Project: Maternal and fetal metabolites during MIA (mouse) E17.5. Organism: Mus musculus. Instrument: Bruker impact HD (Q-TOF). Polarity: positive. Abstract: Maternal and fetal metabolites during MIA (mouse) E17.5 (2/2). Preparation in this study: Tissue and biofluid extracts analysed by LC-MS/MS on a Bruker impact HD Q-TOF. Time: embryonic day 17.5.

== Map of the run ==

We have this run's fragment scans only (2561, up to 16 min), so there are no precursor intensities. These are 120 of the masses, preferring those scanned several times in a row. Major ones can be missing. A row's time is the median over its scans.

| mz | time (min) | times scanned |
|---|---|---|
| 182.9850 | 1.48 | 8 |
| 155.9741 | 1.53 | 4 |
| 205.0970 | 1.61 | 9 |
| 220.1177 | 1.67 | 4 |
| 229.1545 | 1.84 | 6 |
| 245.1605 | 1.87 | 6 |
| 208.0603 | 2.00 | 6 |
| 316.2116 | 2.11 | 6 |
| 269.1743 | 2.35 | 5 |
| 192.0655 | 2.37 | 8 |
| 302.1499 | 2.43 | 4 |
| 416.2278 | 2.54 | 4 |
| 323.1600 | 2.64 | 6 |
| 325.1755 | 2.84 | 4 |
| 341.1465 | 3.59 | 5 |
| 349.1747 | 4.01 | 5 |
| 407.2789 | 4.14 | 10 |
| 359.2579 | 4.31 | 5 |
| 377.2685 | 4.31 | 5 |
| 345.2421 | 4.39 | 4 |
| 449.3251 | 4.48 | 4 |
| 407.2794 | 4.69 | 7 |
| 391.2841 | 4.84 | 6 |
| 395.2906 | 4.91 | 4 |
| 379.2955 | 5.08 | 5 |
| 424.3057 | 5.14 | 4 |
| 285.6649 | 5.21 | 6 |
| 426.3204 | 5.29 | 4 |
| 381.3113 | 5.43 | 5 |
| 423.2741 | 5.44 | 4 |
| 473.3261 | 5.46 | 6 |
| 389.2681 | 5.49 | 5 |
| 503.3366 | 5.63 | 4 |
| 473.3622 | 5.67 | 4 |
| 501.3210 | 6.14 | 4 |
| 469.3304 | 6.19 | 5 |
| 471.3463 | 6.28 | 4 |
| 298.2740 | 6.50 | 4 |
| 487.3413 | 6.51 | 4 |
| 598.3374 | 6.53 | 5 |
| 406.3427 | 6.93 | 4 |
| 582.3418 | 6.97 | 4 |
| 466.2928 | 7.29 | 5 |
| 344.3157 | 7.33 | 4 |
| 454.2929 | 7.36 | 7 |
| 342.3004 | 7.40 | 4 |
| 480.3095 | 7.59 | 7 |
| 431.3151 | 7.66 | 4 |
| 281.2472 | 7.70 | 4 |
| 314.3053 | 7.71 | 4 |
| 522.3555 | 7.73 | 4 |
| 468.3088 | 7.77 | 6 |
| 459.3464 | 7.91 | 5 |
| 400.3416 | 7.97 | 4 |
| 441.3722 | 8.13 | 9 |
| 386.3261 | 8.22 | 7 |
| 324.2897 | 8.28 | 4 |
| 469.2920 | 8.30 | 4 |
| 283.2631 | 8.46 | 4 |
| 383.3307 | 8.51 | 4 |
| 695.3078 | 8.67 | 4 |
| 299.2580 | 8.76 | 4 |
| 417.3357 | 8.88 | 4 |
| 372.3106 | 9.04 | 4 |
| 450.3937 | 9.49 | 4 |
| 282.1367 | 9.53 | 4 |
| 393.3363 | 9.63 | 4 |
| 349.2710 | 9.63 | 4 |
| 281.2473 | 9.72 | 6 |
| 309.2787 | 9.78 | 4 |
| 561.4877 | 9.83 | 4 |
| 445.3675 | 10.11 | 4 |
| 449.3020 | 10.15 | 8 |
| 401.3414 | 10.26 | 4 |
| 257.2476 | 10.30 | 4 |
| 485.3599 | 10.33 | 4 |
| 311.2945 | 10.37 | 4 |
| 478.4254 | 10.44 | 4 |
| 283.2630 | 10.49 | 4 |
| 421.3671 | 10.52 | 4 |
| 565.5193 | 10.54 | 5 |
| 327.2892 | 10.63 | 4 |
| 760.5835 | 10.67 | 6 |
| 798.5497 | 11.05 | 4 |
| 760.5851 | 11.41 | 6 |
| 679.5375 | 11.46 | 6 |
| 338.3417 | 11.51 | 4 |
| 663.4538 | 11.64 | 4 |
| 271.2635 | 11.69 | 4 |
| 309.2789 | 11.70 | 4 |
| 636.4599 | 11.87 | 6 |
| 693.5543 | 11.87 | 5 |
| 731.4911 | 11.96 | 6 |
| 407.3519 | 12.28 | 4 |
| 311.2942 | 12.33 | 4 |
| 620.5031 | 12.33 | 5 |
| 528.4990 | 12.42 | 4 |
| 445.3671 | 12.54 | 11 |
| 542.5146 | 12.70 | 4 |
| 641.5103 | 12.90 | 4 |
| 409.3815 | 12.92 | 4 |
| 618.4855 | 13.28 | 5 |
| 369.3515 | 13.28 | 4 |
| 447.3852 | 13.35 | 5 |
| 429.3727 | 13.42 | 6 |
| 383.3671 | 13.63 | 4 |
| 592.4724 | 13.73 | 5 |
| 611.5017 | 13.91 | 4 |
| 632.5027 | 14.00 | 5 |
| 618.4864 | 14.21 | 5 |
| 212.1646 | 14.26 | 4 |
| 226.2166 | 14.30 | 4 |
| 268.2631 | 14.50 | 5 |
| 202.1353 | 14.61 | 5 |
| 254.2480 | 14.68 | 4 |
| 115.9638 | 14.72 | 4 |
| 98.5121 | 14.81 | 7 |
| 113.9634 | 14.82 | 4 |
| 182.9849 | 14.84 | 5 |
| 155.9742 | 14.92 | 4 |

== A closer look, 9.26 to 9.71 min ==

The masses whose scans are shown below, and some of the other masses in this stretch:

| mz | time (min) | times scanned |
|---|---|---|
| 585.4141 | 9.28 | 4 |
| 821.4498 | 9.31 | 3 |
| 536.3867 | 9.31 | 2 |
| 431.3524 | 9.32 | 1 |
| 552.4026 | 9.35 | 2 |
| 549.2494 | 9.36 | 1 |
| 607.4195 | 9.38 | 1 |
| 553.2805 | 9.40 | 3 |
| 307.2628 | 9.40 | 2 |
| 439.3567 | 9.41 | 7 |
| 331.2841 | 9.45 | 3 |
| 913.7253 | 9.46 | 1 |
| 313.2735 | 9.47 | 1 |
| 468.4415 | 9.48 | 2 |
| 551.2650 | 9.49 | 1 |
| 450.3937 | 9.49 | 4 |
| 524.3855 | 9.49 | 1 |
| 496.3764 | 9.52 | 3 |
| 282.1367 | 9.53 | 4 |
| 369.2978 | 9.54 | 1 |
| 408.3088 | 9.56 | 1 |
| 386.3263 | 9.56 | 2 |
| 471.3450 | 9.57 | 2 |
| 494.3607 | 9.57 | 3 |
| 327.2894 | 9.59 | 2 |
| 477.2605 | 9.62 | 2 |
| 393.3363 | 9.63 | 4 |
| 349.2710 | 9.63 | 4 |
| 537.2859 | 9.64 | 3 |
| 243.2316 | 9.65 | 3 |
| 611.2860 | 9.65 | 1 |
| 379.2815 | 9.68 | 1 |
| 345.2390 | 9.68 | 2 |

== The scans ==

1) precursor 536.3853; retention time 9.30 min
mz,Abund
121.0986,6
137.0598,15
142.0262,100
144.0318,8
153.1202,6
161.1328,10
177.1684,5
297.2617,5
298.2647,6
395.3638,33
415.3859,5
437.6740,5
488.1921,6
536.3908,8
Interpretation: By mass alone: 161.1328 C12H17+, 137.0598 C8H9O2+.

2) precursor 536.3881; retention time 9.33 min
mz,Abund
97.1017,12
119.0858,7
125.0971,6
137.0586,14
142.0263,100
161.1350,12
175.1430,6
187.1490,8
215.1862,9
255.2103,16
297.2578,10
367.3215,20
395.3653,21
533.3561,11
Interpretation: By mass alone: 119.0858 C9H11+, 97.1017 C7H13+.

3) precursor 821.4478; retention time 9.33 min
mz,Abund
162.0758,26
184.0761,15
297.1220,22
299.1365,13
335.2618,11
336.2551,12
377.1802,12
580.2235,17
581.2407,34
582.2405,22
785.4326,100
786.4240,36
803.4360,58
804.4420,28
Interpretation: Mass differences fit H2O to 803.4360. By mass alone: 162.0758 C6H12NO4+.

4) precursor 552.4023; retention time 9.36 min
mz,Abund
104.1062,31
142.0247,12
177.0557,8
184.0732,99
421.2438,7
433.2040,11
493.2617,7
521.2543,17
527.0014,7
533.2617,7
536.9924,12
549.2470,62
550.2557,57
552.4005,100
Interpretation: lysophosphatidylcholine; LPC 20:0; C28H58NO7P; [M+H]+.
Assigned peaks:
  552.4005 precursor
  184.0732 C5H15NO4P+
  104.1062 C5H14NO+

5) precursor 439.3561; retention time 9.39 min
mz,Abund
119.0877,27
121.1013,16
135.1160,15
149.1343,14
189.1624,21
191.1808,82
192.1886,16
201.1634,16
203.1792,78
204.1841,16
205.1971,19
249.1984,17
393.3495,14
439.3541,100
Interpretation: Ion formula C30H47O2+; adduct and structure open.

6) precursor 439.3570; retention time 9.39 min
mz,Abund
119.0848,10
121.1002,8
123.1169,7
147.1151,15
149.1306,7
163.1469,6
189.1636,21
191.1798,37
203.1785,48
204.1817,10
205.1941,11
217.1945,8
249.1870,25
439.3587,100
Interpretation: Ion formula C30H47O2+; adduct and structure open. A better scan would help confirm this. (p = 0.96).
Assigned peaks:
  217.1945 C16H25+
  205.1941 C15H25+
  203.1785 C15H23+
  191.1798 C14H23+
  189.1636 C14H21+
  123.1169 C9H15+
  121.1002 C9H13+
  119.0848 C9H11+

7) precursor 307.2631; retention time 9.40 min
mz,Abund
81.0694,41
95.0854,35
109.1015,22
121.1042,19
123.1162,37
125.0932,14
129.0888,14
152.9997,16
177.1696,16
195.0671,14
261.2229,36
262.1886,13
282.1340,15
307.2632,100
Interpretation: Ion formula C20H35O2+; adduct and structure open.

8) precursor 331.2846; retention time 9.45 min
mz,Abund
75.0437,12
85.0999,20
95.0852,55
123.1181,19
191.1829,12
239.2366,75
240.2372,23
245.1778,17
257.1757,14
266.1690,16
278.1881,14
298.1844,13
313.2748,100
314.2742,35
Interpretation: Ion formula C19H39O4+; adduct and structure open.

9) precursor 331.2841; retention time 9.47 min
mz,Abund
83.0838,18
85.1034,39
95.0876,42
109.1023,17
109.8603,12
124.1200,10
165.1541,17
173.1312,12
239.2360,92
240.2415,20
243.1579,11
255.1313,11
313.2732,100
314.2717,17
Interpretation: Ion formula C19H39O4+; adduct and structure open. Some main peaks are unassigned, so the spectrum may be mixed.

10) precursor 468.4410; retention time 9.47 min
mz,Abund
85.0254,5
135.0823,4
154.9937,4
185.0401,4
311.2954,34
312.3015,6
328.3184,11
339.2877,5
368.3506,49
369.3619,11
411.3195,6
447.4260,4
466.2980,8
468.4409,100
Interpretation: Ion formula C29H58NO3+; adduct and structure open.

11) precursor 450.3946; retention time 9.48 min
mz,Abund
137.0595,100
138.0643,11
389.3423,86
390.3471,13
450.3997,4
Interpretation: Formula candidates: C28H52NO3+, score 0.78. The first would be C28H51NO3 as [M+H]+. Under C28H52NO3+: fragment formulas: 389.3423 C26H45O2+, 137.0595 C8H9O2+.

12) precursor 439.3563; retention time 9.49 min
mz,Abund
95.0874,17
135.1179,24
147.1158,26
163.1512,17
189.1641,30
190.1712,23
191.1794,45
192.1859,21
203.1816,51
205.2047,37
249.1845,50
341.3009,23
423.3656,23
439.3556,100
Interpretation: Ion formula C30H47O2+; adduct and structure open.

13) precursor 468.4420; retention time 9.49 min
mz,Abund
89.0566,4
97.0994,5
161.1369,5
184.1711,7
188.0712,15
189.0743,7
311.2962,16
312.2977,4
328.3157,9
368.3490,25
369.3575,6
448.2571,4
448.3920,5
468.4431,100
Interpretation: Ion formula C29H58NO3+; adduct and structure open. A better scan would help confirm this.

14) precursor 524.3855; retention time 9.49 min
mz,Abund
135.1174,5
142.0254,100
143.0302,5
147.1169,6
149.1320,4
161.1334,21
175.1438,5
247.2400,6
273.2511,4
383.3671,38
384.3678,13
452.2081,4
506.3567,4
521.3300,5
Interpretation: Ion formula probably C30H55NO4P+. A better scan would help confirm this. (p = 0.77).
Assigned peaks:
  383.3671 C28H47+
  149.1320 C11H17+
  147.1169 C11H15+
  142.0254 C2H9NO4P+
  135.1174 C10H15+

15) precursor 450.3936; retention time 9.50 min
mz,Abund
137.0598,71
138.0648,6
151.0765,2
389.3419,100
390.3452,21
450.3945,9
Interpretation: Formula candidates: C28H52NO3+, score 0.87. The first would be C28H51NO3 as [M+H]+. Under C28H52NO3+: peaks explained: 389.3419 C26H45O2+, 137.0598 C8H9O2+.

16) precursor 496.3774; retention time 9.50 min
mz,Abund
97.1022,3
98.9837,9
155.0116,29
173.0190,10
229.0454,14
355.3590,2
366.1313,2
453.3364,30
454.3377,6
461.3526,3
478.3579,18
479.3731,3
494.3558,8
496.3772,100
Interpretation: Ion formula probably C25H55NO6P+. A better scan would help confirm this.

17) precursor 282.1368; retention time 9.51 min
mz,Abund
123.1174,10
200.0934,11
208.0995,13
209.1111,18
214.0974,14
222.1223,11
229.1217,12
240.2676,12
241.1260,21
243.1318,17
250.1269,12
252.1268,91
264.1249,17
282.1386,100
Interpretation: Mass differences fit CH2O to 252.1268.

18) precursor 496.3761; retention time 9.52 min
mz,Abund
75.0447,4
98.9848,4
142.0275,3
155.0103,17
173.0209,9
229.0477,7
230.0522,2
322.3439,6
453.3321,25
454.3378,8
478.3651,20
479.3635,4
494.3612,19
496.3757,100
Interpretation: Tentatively the lipid LPE O-20:0 (C25H54NO6P, [M+H]+). (p = 0.65).
Assigned peaks:
  496.3757 precursor
  478.3651 C25H53NO5P+ (H2O lost)
  453.3321 C23H50O6P+ (C2H5N lost)
  173.0209 C3H10O6P+
  155.0103 C3H8O5P+
  98.9848 H4O4P+
  75.0447 C3H7O2+

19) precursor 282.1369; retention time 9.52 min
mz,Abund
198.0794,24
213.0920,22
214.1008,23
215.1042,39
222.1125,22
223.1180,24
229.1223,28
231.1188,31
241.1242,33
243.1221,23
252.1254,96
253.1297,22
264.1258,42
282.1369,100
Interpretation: Mass differences fit H2O to 264.1258, CH2O to 252.1254.

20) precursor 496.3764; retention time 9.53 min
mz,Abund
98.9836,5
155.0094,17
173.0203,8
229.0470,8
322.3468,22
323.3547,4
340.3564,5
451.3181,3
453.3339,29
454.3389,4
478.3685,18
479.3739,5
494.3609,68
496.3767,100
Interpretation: Ion formula C25H55NO6P+; adduct and structure open.

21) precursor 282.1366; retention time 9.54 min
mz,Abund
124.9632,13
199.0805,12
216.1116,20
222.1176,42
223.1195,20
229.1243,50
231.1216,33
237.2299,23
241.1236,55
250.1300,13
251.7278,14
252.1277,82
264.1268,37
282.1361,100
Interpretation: Mass differences fit H2O to 264.1268.

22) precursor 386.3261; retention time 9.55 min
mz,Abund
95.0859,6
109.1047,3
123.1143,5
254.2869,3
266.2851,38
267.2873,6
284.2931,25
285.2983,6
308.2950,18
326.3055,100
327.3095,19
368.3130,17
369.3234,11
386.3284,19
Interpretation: Mass differences fit C2H4O2 to 326.3055. By mass alone: 95.0859 C7H11+.

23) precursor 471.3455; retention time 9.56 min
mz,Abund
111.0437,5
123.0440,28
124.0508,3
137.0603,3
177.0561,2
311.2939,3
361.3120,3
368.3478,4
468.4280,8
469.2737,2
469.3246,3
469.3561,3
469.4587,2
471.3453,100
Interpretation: Ion C30H47O4+, likely [M+H]+ of C30H46O4; structure open. A better scan would help confirm this. (p = 0.73).
Assigned peaks:
  471.3453 precursor
  311.2939 C20H39O2+
  137.0603 C8H9O2+
  123.0440 C7H7O2+
  111.0437 C6H7O2+

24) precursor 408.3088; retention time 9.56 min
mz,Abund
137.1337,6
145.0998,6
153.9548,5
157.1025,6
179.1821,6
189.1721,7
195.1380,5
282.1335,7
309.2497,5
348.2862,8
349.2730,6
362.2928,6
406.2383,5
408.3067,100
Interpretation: Ion formula C22H43NNaO4+; adduct and structure open. This ion alone may not settle the call.

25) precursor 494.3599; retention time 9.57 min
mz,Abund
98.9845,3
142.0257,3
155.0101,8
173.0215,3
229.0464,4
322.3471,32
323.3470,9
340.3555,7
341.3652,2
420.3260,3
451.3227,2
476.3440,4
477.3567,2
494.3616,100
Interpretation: [M+H]+ of LPE O-20:1, C25H52NO6P. (p = 0.93).
Assigned peaks:
  494.3616 precursor
  322.3471 C22H44N+
  173.0215 C3H10O6P+
  155.0101 C3H8O5P+
  142.0257 C2H9NO4P+
  98.9845 H4O4P+

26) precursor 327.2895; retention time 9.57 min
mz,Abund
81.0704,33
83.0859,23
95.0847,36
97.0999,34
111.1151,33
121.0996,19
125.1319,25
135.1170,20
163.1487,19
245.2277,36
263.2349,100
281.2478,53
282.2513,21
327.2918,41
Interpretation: Ion formula probably C20H39O3+. A better scan would help confirm this.

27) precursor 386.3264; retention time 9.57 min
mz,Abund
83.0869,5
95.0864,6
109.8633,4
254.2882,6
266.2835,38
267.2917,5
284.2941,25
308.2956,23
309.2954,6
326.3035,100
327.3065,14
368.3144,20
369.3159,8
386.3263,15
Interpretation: Ion formula C22H44NO4+; adduct and structure open.

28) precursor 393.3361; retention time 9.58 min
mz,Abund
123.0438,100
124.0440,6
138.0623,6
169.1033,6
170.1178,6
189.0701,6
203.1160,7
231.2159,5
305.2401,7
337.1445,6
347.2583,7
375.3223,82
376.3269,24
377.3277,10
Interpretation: By mass alone: 170.1178 C9H16NO2+, 123.0438 C7H7O2+.

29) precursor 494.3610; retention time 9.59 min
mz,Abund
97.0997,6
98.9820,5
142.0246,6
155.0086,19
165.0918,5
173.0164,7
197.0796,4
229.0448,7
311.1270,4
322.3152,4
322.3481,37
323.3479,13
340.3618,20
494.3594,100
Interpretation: Ion formula C25H53NO6P+; adduct and structure open.

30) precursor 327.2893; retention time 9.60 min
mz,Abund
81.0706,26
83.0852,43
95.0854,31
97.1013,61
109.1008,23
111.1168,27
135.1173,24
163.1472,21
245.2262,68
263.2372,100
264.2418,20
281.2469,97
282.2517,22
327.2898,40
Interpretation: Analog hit: FA 18:2 ethyl ester | [M+H]+ | delta +18.0106 | +H2O. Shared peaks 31, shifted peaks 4. Ion formula C20H39O3+. Suggests water added: a hydrated form, or a less dehydrated ion of the same compound. Treat the relationship as a lead only.
Assigned peaks:
  327.2898 precursor
  281.2469 C18H33O2+ (C2H6O lost)
  263.2372 C18H31O+
  245.2262 C18H29+
  163.1472 C12H19+
  135.1173 C10H15+
  111.1168 C8H15+
  109.1008 C8H13+
  97.1013 C7H13+
  95.0854 C7H11+
  83.0852 C6H11+
  81.0706 C6H9+

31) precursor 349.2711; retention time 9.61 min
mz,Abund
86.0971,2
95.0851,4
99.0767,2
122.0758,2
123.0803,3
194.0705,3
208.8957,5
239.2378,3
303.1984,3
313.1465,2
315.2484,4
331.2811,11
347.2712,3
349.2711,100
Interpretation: By mass alone: 123.0803 C8H11O+, 95.0851 C7H11+.

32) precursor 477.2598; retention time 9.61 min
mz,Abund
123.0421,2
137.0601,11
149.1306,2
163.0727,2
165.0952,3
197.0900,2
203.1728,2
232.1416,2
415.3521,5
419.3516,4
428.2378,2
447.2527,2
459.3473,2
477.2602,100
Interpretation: By mass alone: 137.0601 C8H9O2+.

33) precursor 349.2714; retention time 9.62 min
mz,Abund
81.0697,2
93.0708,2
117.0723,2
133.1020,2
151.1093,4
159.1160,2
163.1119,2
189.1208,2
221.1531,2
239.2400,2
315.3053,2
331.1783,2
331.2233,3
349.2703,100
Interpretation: Ion formula C20H38NaO3+; adduct and structure open. This ion alone may not settle the call.

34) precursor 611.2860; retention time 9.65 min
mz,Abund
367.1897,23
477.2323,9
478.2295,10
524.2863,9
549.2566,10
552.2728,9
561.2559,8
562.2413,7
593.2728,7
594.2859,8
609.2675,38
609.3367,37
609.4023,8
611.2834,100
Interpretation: Ion formula C35H39N4O6+; adduct and structure open.

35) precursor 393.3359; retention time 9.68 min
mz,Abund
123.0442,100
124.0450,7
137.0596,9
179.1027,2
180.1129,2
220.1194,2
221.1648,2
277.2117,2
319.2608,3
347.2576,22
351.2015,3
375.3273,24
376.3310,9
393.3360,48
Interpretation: By mass alone: 137.0596 C8H9O2+, 123.0442 C7H7O2+.

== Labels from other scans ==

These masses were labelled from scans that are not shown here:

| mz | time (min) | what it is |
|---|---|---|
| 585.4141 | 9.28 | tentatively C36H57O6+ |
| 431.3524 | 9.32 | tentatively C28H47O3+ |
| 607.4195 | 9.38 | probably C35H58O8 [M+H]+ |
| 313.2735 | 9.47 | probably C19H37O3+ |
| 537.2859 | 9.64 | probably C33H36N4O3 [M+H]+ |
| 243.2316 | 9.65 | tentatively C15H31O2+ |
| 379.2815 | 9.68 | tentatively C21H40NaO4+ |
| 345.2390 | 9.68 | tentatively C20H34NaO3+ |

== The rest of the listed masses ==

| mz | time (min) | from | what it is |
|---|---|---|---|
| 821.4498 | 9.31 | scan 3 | unknown |
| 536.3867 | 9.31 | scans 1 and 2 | unknown |
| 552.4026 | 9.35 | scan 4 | LPC 20:0, C28H58NO7P [M+H]+ |
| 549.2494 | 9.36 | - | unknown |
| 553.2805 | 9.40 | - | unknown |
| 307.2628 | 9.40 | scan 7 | probably C20H35O2+ |
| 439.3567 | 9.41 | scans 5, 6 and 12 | probably C30H47O2+ |
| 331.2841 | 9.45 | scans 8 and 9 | probably C19H39O4+ |
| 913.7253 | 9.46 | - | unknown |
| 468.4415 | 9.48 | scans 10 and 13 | probably C29H58NO3+ |
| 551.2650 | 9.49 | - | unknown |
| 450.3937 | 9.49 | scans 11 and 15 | unknown |
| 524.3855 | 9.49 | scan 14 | tentatively C30H55NO4P+ |
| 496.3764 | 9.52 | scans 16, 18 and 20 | tentatively LPE O-20:0, C25H54NO6P [M+H]+ |
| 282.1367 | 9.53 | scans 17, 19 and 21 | unknown |
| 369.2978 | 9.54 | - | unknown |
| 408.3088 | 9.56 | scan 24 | probably C22H43NNaO4+ |
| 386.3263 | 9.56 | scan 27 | probably C22H44NO4+ |
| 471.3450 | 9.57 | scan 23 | probably C30H46O4 [M+H]+ |
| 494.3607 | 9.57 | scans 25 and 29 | LPE O-20:1, C25H52NO6P [M+H]+ |
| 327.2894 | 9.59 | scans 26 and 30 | tentatively C20H39O3+ |
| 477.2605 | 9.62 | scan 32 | unknown |
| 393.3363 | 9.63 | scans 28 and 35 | unknown |
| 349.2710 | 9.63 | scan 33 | probably C20H38NaO3+ |
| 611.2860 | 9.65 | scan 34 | probably C35H39N4O6+ |